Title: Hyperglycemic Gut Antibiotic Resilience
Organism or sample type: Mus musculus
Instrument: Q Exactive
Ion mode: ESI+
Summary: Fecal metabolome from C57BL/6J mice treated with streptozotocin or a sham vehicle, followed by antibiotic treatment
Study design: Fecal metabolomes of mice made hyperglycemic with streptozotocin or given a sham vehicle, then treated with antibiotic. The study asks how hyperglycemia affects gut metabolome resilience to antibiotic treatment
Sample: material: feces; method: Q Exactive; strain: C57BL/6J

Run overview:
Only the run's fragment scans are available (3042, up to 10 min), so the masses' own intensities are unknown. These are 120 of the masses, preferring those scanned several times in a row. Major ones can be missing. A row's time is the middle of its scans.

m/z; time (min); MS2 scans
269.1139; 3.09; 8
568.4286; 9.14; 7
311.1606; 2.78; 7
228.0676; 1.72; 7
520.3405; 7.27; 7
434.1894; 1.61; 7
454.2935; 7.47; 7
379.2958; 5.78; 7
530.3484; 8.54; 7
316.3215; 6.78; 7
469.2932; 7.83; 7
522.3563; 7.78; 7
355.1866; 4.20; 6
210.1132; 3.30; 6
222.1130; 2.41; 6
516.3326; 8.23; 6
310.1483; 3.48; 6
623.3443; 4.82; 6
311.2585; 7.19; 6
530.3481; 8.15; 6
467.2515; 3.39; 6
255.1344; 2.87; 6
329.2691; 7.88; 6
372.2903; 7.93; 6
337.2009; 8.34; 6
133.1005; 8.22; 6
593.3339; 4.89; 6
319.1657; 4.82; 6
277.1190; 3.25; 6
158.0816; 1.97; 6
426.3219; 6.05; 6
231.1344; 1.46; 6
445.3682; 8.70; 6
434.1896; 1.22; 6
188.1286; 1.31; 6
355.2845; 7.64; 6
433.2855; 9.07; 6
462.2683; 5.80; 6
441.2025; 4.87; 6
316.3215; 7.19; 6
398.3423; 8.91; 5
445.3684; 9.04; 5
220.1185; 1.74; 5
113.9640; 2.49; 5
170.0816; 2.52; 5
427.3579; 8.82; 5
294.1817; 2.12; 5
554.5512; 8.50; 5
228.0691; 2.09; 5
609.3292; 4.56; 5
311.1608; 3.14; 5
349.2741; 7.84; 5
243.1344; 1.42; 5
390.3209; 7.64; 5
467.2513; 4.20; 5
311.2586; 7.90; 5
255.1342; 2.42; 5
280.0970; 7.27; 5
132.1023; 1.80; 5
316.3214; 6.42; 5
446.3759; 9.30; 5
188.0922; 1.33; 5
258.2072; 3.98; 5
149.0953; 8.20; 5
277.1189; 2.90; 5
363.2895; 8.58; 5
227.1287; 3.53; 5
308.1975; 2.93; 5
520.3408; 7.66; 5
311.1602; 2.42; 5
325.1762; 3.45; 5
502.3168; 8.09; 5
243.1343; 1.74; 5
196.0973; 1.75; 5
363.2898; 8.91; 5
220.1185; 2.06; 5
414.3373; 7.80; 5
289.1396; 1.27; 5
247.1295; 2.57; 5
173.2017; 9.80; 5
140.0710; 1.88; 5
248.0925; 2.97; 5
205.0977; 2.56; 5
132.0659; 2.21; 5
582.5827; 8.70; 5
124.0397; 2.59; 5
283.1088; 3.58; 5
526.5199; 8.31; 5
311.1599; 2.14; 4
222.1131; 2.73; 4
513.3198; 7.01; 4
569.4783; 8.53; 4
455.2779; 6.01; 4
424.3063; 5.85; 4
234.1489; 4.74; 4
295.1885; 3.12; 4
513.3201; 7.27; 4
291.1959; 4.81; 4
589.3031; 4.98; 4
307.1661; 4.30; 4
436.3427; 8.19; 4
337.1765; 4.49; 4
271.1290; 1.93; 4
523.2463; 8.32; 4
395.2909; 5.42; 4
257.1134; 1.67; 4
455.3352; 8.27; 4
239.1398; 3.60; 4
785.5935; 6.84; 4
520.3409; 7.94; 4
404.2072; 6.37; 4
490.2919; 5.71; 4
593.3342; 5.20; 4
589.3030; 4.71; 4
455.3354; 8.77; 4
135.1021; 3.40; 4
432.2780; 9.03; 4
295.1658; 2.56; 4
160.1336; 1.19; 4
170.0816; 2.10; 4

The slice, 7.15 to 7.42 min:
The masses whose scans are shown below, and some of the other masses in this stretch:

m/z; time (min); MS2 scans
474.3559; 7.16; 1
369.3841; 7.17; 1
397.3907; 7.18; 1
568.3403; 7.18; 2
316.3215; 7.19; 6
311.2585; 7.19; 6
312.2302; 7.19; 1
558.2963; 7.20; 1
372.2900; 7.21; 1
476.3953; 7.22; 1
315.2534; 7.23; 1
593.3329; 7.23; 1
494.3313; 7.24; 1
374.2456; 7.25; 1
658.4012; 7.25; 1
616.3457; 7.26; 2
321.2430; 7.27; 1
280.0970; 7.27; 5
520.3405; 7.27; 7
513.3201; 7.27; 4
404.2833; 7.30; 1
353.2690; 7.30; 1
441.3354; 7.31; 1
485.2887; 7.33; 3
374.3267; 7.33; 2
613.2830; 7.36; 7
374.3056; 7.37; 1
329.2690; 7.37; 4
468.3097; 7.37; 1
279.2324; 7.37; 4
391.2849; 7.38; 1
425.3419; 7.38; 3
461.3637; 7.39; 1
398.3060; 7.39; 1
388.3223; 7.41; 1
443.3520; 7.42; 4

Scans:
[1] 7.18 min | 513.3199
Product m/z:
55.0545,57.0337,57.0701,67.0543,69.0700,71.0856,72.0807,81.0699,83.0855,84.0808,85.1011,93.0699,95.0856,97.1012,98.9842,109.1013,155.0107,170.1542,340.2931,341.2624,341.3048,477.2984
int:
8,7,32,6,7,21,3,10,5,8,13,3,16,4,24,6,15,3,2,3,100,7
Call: Tentatively the lipid LPG 18:0 (C24H49O9P, [M+H]+). Confidence 0.70.
Fragment ions:
- 477.2984: C24H46O7P+
- 341.3048: C21H41O3+
- 155.0107: C3H8O5P+
- 109.1013: C8H13+
- 98.9842: H4O4P+
- 95.0856: C7H11+
- 85.1011: C6H13+
- 83.0855: C6H11+
- 81.0699: C6H9+
- 71.0856: C5H11+
- 69.0700: C5H9+
- 67.0543: C5H7+
- 57.0701: C4H9+
- 57.0337: C3H5O+
- 55.0545: C4H7+

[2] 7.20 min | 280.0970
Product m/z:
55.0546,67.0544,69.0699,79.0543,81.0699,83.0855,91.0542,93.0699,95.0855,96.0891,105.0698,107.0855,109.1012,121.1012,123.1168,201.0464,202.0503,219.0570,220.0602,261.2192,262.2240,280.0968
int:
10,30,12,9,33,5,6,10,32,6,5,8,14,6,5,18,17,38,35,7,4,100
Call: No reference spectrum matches. No formula scored well. Mass differences fit C6H6 to 202.0503. Low-mass fragments fit 105.0698 C8H9+, 95.0855 C7H11+, 93.0699 C7H9+, 91.0542 C7H7+, 83.0855 C6H11+, 81.0699 C6H9+, 79.0543 C6H7+, 69.0699 C5H9+, 67.0544 C5H7+, 55.0546 C4H7+. Possible markers: 91.0542 (benzyl or tropylium).

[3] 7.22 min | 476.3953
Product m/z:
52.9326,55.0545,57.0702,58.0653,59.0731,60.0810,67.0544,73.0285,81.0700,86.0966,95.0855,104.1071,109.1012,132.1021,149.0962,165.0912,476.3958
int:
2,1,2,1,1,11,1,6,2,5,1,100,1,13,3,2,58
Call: The ion is best explained as C26H54NO6+.
Fragment ions:
- 476.3958: precursor
- 73.0285: C3H5O2+

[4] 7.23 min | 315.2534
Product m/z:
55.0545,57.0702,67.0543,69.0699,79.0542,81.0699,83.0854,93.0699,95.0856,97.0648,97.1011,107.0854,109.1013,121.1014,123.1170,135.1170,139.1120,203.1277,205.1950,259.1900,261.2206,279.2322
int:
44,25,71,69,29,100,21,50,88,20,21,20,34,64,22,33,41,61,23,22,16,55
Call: Composition C18H35O4+; not identified further. Confidence 1.00.
Fragment ions:
- 279.2322: C18H31O2+
- 261.2206: C18H29O+
- 259.1900: C14H27O4+
- 205.1950: C15H25+
- 203.1277: C10H19O4+
- 139.1120: C9H15O+
- 135.1170: C10H15+
- 123.1170: C9H15+
- 121.1014: C9H13+
- 109.1013: C8H13+
- 107.0854: C8H11+
- 97.1011: C7H13+
- 97.0648: C6H9O+
- 95.0856: C7H11+
- 93.0699: C7H9+
- 83.0854: C6H11+
- 81.0699: C6H9+
- 79.0542: C6H7+
- 69.0699: C5H9+
- 67.0543: C5H7+
- 57.0702: C4H9+
- 55.0545: C4H7+

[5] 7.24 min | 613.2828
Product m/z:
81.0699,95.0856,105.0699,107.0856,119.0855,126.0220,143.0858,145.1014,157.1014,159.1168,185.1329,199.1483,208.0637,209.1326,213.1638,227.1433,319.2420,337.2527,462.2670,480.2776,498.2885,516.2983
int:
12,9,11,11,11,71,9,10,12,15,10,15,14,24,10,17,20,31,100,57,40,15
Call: [M+NH4]+ of C26H45NO10S2; a weak lead is 3-Sulfocholyltaurine, CC(CCC(=O)NCCS(=O)(=O)O)C1CCC2C3C(O)CC4CC(OS(=O)(=O)O)CCC4(C)C3CC(O)C12C or something close to it. Confidence 0.52.
Fragment ions:
- 516.2983: C26H46NO7S+
- 227.1433: C16H19O+
- 213.1638: C16H21+
- 208.0637: C7H14NO4S+
- 199.1483: C15H19+
- 185.1329: C14H17+
- 159.1168: C12H15+
- 157.1014: C12H13+
- 145.1014: C11H13+
- 143.0858: C11H11+
- 126.0220: C2H8NO3S+
- 119.0855: C9H11+
- 107.0856: C8H11+
- 105.0699: C8H9+
- 95.0856: C7H11+
- 81.0699: C6H9+
Structure candidates for C26H45NO10S2 [M+NH4]+, most likely first:
- 3-Sulfocholyltaurine, CC(CCC(=O)NCCS(=O)(=O)O)C1CCC2C3C(O)CC4CC(OS(=O)(=O)O)CCC4(C)C3CC(O)C12C: 0.26
- CC(CCC(=O)NCCS(=O)(=O)O)C1CCC2C3C(OS(=O)(=O)O)CC4CC(O)CCC4(C)C3CC(O)C12C: 0.16
- not listed: 0.58

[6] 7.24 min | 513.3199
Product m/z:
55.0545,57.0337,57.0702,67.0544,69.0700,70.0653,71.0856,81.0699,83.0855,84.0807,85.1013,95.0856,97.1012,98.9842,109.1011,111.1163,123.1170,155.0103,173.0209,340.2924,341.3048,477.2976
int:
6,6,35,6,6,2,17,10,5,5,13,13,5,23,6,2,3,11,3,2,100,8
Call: Likely the lipid LPG 18:0 (C24H49O9P, [M+H]+). Confidence 0.70.
Fragment ions:
- 477.2976: C24H46O7P+
- 341.3048: C21H41O3+
- 155.0103: C3H8O5P+
- 109.1011: C8H13+
- 98.9842: H4O4P+
- 97.1012: C7H13+
- 95.0856: C7H11+
- 85.1013: C6H13+
- 83.0855: C6H11+
- 81.0699: C6H9+
- 71.0856: C5H11+
- 69.0700: C5H9+
- 67.0544: C5H7+
- 57.0702: C4H9+
- 57.0337: C3H5O+
- 55.0545: C4H7+

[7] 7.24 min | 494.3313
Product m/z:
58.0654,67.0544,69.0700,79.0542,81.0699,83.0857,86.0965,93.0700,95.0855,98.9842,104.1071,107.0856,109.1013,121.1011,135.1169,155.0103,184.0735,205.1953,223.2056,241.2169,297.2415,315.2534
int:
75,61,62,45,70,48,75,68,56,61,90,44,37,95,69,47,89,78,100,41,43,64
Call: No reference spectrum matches. Tentative formulas, best first: C28H48NO4S+, score 0.52; C24H48NO9+, score 0.11. Assuming C28H48NO4S+: assigned ions: 315.2534 C18H35O4+, 297.2415 C18H33O3+, 241.2169 C15H29O2+, 223.2056 C15H27O+, 205.1953 C15H25+, 135.1169 C10H15+, 121.1011 C9H13+, 109.1013 C8H13+, 107.0856 C8H11+, 104.1071 C5H14NO+, 95.0855 C7H11+, 93.0700 C7H9+, 86.0965 C5H12N+, 83.0857 C6H11+, 81.0699 C6H9+, 79.0542 C6H7+, 69.0700 C5H9+, 67.0544 C5H7+, 58.0654 C3H8N+.

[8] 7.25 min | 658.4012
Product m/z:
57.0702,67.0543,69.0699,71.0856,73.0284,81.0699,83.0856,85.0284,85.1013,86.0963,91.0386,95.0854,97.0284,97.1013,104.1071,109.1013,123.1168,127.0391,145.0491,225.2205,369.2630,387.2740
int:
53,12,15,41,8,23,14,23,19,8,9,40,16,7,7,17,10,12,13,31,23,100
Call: Best ion formula, uncertain: C30H60NO14+. Confidence 0.56.
Fragment ions:
- 387.2740: C21H39O6+
- 225.2205: C15H29O+
- 145.0491: C6H9O4+
- 127.0391: C6H7O3+
- 123.1168: C9H15+
- 109.1013: C8H13+
- 97.1013: C7H13+
- 97.0284: C5H5O2+
- 95.0854: C7H11+
- 91.0386: C3H7O3+
- 85.1013: C6H13+
- 85.0284: C4H5O2+
- 83.0856: C6H11+
- 81.0699: C6H9+
- 73.0284: C3H5O2+
- 71.0856: C5H11+
- 69.0699: C5H9+
- 67.0543: C5H7+
- 57.0702: C4H9+

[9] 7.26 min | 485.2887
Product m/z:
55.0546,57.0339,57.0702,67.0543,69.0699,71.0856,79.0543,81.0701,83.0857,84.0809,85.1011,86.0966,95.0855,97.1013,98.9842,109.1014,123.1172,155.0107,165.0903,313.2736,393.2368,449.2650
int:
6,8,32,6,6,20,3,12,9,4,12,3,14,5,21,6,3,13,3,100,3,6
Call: Tentatively the lipid LPG 16:0 (C22H45O9P, [M+H]+). Confidence 0.67.
Fragment ions:
- 449.2650: C22H42O7P+
- 313.2736: C19H37O3+
- 155.0107: C3H8O5P+
- 109.1014: C8H13+
- 98.9842: H4O4P+
- 97.1013: C7H13+
- 95.0855: C7H11+
- 85.1011: C6H13+
- 83.0857: C6H11+
- 81.0701: C6H9+
- 71.0856: C5H11+
- 69.0699: C5H9+
- 67.0543: C5H7+
- 57.0702: C4H9+
- 57.0339: C3H5O+
- 55.0546: C4H7+

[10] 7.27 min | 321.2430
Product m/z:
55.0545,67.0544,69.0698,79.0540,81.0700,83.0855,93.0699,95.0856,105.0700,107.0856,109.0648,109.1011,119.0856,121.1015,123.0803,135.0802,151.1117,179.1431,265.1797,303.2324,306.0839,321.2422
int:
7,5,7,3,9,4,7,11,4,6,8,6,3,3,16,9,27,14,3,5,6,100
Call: Composition C20H33O3+; not identified further. Confidence 1.00.
Fragment ions:
- 321.2422: precursor
- 303.2324: C20H31O2+
- 265.1797: C16H25O3+
- 179.1431: C12H19O+
- 151.1117: C10H15O+
- 135.0802: C9H11O+
- 123.0803: C8H11O+
- 121.1015: C9H13+
- 119.0856: C9H11+
- 109.1011: C8H13+
- 109.0648: C7H9O+
- 107.0856: C8H11+
- 105.0700: C8H9+
- 95.0856: C7H11+
- 93.0699: C7H9+
- 83.0855: C6H11+
- 81.0700: C6H9+
- 79.0540: C6H7+
- 69.0698: C5H9+
- 67.0544: C5H7+
- 55.0545: C4H7+

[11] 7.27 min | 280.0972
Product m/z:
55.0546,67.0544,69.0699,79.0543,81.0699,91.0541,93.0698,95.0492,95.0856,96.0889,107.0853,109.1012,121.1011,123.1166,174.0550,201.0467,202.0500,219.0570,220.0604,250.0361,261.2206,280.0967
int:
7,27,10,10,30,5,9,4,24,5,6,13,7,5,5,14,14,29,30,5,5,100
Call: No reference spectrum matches. No formula scored well. Mass differences fit C6H6 to 202.0500. Low-mass fragments fit 95.0856 C7H11+, 95.0492 C6H7O+, 93.0698 C7H9+, 91.0541 C7H7+, 81.0699 C6H9+, 79.0543 C6H7+, 69.0699 C5H9+, 67.0544 C5H7+, 55.0546 C4H7+. Possible markers: 91.0541 (benzyl or tropylium).

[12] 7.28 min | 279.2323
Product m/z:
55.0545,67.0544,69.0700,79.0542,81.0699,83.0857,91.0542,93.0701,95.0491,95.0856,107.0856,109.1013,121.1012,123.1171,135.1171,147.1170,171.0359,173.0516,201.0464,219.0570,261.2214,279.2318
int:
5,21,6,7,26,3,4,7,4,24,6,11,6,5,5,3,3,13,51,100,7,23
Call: Composition C18H31O2+; not identified further.

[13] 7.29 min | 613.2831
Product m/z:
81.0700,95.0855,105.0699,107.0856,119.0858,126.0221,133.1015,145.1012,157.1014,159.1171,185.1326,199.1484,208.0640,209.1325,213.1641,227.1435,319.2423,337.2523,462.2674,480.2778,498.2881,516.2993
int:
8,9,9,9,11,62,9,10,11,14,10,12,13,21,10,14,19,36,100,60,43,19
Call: Composition C26H49N2O10S2+; not identified further. Confidence 0.97.
Fragment ions:
- 516.2993: C26H46NO7S+
- 227.1435: C16H19O+
- 213.1641: C16H21+
- 208.0640: C7H14NO4S+
- 199.1484: C15H19+
- 185.1326: C14H17+
- 159.1171: C12H15+
- 157.1014: C12H13+
- 145.1012: C11H13+
- 133.1015: C10H13+
- 126.0221: C2H8NO3S+
- 119.0858: C9H11+
- 107.0856: C8H11+
- 105.0699: C8H9+
- 95.0855: C7H11+
- 81.0700: C6H9+

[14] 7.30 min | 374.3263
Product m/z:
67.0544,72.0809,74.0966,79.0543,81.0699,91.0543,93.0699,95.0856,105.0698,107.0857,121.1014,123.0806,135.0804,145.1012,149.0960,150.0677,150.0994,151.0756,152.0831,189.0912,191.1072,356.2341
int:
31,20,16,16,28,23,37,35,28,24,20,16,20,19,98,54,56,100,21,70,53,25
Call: The ion is best explained as C21H44NO4+.
Fragment ions:
- 152.0831: C9H12O2+•
- 151.0756: C9H11O2+
- 149.0960: C10H13O+
- 145.1012: C11H13+
- 135.0804: C9H11O+
- 123.0806: C8H11O+
- 121.1014: C9H13+
- 107.0857: C8H11+
- 105.0698: C8H9+
- 95.0856: C7H11+
- 93.0699: C7H9+
- 91.0543: C7H7+
- 81.0699: C6H9+
- 79.0543: C6H7+
- 74.0966: C4H12N+
- 72.0809: C4H10N+
- 67.0544: C5H7+

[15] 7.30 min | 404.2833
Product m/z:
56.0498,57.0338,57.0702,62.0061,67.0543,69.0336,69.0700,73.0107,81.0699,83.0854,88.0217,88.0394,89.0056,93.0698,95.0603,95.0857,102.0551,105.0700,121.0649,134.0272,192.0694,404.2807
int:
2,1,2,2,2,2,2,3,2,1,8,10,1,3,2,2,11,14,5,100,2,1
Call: C21H42NO4S+ fits the precursor's mass; [M+H]+ of C21H41NO4S. Structure not assigned.
Fragment ions:
- 404.2807: precursor
- 134.0272: C4H8NO2S+
- 121.0649: C8H9O+
- 105.0700: C8H9+
- 102.0551: C4H8NO2+
- 88.0394: C3H6NO2+
- 88.0217: C3H6NS+

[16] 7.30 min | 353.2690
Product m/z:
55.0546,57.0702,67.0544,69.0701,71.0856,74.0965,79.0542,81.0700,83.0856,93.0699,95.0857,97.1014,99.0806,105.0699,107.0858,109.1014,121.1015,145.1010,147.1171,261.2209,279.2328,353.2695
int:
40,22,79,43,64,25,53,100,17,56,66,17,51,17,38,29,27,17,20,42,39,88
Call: Composition C21H37O4+; not identified further. Confidence 1.00.
Fragment ions:
- 353.2695: precursor
- 279.2328: C18H31O2+
- 261.2209: C18H29O+
- 147.1171: C11H15+
- 145.1010: C11H13+
- 121.1015: C9H13+
- 109.1014: C8H13+
- 107.0858: C8H11+
- 105.0699: C8H9+
- 99.0806: C6H11O+
- 97.1014: C7H13+
- 95.0857: C7H11+
- 93.0699: C7H9+
- 83.0856: C6H11+
- 81.0700: C6H9+
- 79.0542: C6H7+
- 71.0856: C5H11+
- 69.0701: C5H9+
- 67.0544: C5H7+
- 57.0702: C4H9+
- 55.0546: C4H7+

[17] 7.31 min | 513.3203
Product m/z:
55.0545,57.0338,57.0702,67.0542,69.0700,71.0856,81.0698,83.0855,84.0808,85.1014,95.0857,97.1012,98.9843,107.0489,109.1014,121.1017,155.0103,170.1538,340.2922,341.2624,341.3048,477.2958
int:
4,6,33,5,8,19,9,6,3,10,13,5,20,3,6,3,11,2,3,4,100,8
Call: Likely the lipid LPG 18:0 (C24H49O9P, [M+H]+). Confidence 0.70.
Fragment ions:
- 477.2958: C24H46O7P+
- 341.3048: C21H41O3+
- 155.0103: C3H8O5P+
- 109.1014: C8H13+
- 98.9843: H4O4P+
- 97.1012: C7H13+
- 95.0857: C7H11+
- 85.1014: C6H13+
- 83.0855: C6H11+
- 81.0698: C6H9+
- 71.0856: C5H11+
- 69.0700: C5H9+
- 67.0542: C5H7+
- 57.0702: C4H9+
- 57.0338: C3H5O+

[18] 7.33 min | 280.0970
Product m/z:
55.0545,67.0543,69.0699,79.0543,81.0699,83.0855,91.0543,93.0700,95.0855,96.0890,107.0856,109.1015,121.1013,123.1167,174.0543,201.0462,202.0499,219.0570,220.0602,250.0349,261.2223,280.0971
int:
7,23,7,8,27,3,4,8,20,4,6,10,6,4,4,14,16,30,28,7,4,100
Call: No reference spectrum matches. No formula scored well. Mass differences fit C6H6 to 202.0499. Low-mass fragments fit 95.0855 C7H11+, 93.0700 C7H9+, 91.0543 C7H7+, 83.0855 C6H11+, 81.0699 C6H9+, 79.0543 C6H7+, 69.0699 C5H9+, 67.0543 C5H7+, 55.0545 C4H7+.

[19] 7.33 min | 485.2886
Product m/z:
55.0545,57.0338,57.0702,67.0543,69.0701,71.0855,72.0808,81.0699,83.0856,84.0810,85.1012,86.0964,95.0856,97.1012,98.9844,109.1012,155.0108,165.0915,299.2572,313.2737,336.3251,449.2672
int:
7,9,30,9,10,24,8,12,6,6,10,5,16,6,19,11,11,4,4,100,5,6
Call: Tentatively the lipid LPG 16:0 (C22H45O9P, [M+H]+). Confidence 0.66.
Fragment ions:
- 449.2672: C22H42O7P+
- 313.2737: C19H37O3+
- 299.2572: C18H35O3+
- 155.0108: C3H8O5P+
- 109.1012: C8H13+
- 98.9844: H4O4P+
- 97.1012: C7H13+
- 95.0856: C7H11+
- 85.1012: C6H13+
- 83.0856: C6H11+
- 81.0699: C6H9+
- 71.0855: C5H11+
- 69.0701: C5H9+
- 67.0543: C5H7+
- 57.0702: C4H9+
- 57.0338: C3H5O+
- 55.0545: C4H7+

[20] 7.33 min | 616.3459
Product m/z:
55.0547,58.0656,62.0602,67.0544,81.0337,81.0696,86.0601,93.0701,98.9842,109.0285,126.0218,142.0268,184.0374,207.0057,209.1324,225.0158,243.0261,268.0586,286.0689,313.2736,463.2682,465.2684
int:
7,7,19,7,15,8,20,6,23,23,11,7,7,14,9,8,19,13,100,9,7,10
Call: Likely formula C27H54NO12P ([M+H]+, ion C27H55NO12P+). Confidence 0.83.
Fragment ions:
- 313.2736: C19H37O3+
- 286.0689: C8H17NO8P+
- 268.0586: C8H15NO7P+
- 243.0261: C6H12O8P+
- 225.0158: C6H10O7P+
- 209.1324: C16H17+
- 207.0057: C6H8O6P+
- 184.0374: C4H11NO5P+
- 142.0268: C2H9NO4P+
- 109.0285: C6H5O2+
- 98.9842: H4O4P+
- 93.0701: C7H9+
- 86.0601: C4H8NO+
- 81.0696: C6H9+
- 81.0337: C5H5O+
- 67.0544: C5H7+
- 62.0602: C2H8NO+
- 58.0656: C3H8N+
- 55.0547: C4H7+
Structure candidates for C27H54NO12P [M+H]+, most likely first:
- CCCCCCCCCCCCCCCC(=O)OCC(O)COC1OC(COP(=O)(O)OCCN)C(O)C(O)C1O (in silico): 0.17
- not listed: 0.83

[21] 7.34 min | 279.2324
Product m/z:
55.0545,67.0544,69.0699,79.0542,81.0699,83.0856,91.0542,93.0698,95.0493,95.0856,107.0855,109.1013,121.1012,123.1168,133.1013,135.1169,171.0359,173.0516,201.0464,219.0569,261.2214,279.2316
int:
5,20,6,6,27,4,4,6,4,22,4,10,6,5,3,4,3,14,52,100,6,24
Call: Composition C18H31O2+; not identified further. Possibly formed in the source.

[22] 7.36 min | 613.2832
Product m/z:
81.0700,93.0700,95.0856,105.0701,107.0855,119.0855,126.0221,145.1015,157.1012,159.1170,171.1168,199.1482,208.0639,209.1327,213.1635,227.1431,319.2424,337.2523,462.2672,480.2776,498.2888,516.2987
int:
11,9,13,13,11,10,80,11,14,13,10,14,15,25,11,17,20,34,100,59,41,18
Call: Composition C26H49N2O10S2+; not identified further. Confidence 0.97.
Fragment ions:
- 516.2987: C26H46NO7S+
- 227.1431: C16H19O+
- 213.1635: C16H21+
- 208.0639: C7H14NO4S+
- 199.1482: C15H19+
- 171.1168: C13H15+
- 159.1170: C12H15+
- 157.1012: C12H13+
- 145.1015: C11H13+
- 126.0221: C2H8NO3S+
- 119.0855: C9H11+
- 107.0855: C8H11+
- 105.0701: C8H9+
- 95.0856: C7H11+
- 93.0700: C7H9+
- 81.0700: C6H9+

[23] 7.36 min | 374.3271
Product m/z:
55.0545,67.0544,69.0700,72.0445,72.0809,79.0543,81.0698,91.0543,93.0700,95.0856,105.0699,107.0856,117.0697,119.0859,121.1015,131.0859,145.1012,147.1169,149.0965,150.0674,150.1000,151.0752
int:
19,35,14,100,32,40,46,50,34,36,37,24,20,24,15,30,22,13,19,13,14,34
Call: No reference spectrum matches. Tentative formulas, best first: C21H44NO4+, score 0.87. Assuming C21H44NO4+: fragment formulas: 151.0752 C9H11O2+, 149.0965 C10H13O+, 147.1169 C11H15+, 145.1012 C11H13+, 131.0859 C10H11+, 121.1015 C9H13+, 119.0859 C9H11+, 117.0697 C9H9+, 107.0856 C8H11+, 105.0699 C8H9+, 95.0856 C7H11+, 93.0700 C7H9+, 91.0543 C7H7+, 81.0698 C6H9+, 79.0543 C6H7+, 69.0700 C5H9+, 67.0544 C5H7+, 55.0545 C4H7+.

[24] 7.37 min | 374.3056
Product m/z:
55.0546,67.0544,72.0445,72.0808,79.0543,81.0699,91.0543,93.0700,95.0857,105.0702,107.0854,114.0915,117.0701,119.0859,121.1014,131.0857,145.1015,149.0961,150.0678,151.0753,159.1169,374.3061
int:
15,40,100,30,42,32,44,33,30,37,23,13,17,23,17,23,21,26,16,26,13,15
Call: Best ion formula, uncertain: C24H40NO2+. Confidence 0.74.
Fragment ions:
- 374.3061: precursor
- 159.1169: C12H15+
- 151.0753: C9H11O2+
- 150.0678: C9H10O2+•
- 149.0961: C10H13O+
- 145.1015: C11H13+
- 131.0857: C10H11+
- 121.1014: C9H13+
- 119.0859: C9H11+
- 117.0701: C9H9+
- 114.0915: C6H12NO+
- 107.0854: C8H11+
- 105.0702: C8H9+
- 95.0857: C7H11+
- 93.0700: C7H9+
- 91.0543: C7H7+
- 81.0699: C6H9+
- 79.0543: C6H7+
- 72.0808: C4H10N+
- 72.0445: C3H6NO+
- 67.0544: C5H7+
- 55.0546: C4H7+

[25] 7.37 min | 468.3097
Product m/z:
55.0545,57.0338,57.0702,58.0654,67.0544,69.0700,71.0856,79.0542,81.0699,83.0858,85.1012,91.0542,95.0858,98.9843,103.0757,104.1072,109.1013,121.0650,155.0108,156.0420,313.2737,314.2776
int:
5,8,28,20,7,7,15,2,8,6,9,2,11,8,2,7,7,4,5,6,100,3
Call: Composition C22H47NO7P+; not identified further. Confidence 0.97. Class: Glycerophospholipids.
Fragment ions:
- 313.2737: C19H37O3+
- 156.0420: C3H11NO4P+
- 155.0108: C3H8O5P+
- 121.0650: C8H9O+
- 109.1013: C8H13+
- 104.1072: C5H14NO+
- 98.9843: H4O4P+
- 95.0858: C7H11+
- 85.1012: C6H13+
- 83.0858: C6H11+
- 81.0699: C6H9+
- 71.0856: C5H11+
- 69.0700: C5H9+
- 67.0544: C5H7+
- 58.0654: C3H8N+
- 57.0702: C4H9+
- 57.0338: C3H5O+
- 55.0545: C4H7+

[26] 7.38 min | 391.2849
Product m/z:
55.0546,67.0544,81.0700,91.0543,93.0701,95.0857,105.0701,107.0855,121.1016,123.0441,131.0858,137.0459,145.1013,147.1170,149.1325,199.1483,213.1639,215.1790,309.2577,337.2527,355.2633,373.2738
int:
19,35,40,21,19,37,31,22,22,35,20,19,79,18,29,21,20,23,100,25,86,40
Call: Composition C24H39O4+; not identified further. Confidence 1.00.
Fragment ions:
- 373.2738: C24H37O3+
- 355.2633: C24H35O2+
- 337.2527: C24H33O+
- 309.2577: C23H33+
- 215.1790: C16H23+
- 213.1639: C16H21+
- 199.1483: C15H19+
- 149.1325: C11H17+
- 147.1170: C11H15+
- 145.1013: C11H13+
- 131.0858: C10H11+
- 123.0441: C7H7O2+
- 121.1016: C9H13+
- 107.0855: C8H11+
- 105.0701: C8H9+
- 95.0857: C7H11+
- 93.0701: C7H9+
- 91.0543: C7H7+
- 81.0700: C6H9+
- 67.0544: C5H7+
- 55.0546: C4H7+

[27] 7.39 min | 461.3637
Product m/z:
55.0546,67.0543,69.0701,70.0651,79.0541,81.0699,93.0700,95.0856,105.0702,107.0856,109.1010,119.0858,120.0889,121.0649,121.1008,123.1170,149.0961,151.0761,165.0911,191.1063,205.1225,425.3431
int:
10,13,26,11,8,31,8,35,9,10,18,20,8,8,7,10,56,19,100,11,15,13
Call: The ion is best explained as C29H49O4+.
Fragment ions:
- 425.3431: C29H45O2+
- 205.1225: C13H17O2+
- 191.1063: C12H15O2+
- 165.0911: C10H13O2+
- 151.0761: C9H11O2+
- 149.0961: C10H13O+
- 123.1170: C9H15+
- 121.1008: C9H13+
- 121.0649: C8H9O+
- 119.0858: C9H11+
- 109.1010: C8H13+
- 107.0856: C8H11+
- 105.0702: C8H9+
- 95.0856: C7H11+
- 93.0700: C7H9+
- 81.0699: C6H9+
- 79.0541: C6H7+
- 69.0701: C5H9+
- 67.0543: C5H7+
- 55.0546: C4H7+

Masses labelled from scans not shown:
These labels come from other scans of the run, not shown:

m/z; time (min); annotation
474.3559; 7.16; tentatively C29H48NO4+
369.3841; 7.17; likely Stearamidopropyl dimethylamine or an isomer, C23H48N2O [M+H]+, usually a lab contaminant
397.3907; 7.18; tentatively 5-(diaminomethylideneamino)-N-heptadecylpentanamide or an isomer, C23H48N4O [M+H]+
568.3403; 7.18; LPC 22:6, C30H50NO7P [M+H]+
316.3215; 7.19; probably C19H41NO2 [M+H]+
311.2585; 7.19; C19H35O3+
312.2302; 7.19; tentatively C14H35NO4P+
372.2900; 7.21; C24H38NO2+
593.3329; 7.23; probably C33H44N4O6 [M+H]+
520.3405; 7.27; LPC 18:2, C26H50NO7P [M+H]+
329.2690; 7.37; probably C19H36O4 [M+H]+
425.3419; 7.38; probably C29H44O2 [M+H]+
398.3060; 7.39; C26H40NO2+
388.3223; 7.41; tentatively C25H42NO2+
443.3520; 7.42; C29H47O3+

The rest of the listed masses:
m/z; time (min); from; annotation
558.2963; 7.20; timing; probably [M+K]+ of the molecule that gives 520.3405 (LPC 18:2)
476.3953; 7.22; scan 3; C26H54NO6+
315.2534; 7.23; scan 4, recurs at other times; C18H35O4+ (perhaps background, or a peak's tail)
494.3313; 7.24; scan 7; no label
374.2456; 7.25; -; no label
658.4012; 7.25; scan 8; tentatively C30H60NO14+
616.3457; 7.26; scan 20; probably C27H54NO12P [M+H]+
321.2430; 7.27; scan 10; C20H33O3+
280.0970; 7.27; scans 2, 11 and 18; no label
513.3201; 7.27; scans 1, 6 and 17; likely LPG 18:0, C24H49O9P [M+H]+
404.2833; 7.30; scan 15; probably C21H41NO4S [M+H]+
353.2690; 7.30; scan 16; C21H37O4+
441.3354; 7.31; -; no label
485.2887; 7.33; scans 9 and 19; tentatively LPG 16:0, C22H45O9P [M+H]+
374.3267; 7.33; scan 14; C21H44NO4+
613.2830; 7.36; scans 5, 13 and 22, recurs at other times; tentatively 3-Sulfocholyltaurine or an isomer, C26H45NO10S2 [M+NH4]+ (perhaps background, or a peak's tail)
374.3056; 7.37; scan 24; tentatively C24H40NO2+
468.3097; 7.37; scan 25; C22H47NO7P+
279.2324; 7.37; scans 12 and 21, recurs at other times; probably C18H31O2+ (perhaps background, or a peak's tail)
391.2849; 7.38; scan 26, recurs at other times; C24H39O4+ (perhaps background, or a peak's tail)
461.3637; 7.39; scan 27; C29H49O4+

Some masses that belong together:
- At 7.27 min, 2 masses probably come from one molecule, LPC 18:2 (C26H50NO7P): 520.3405 [M+H]+ and 558.2963 [M+K]+.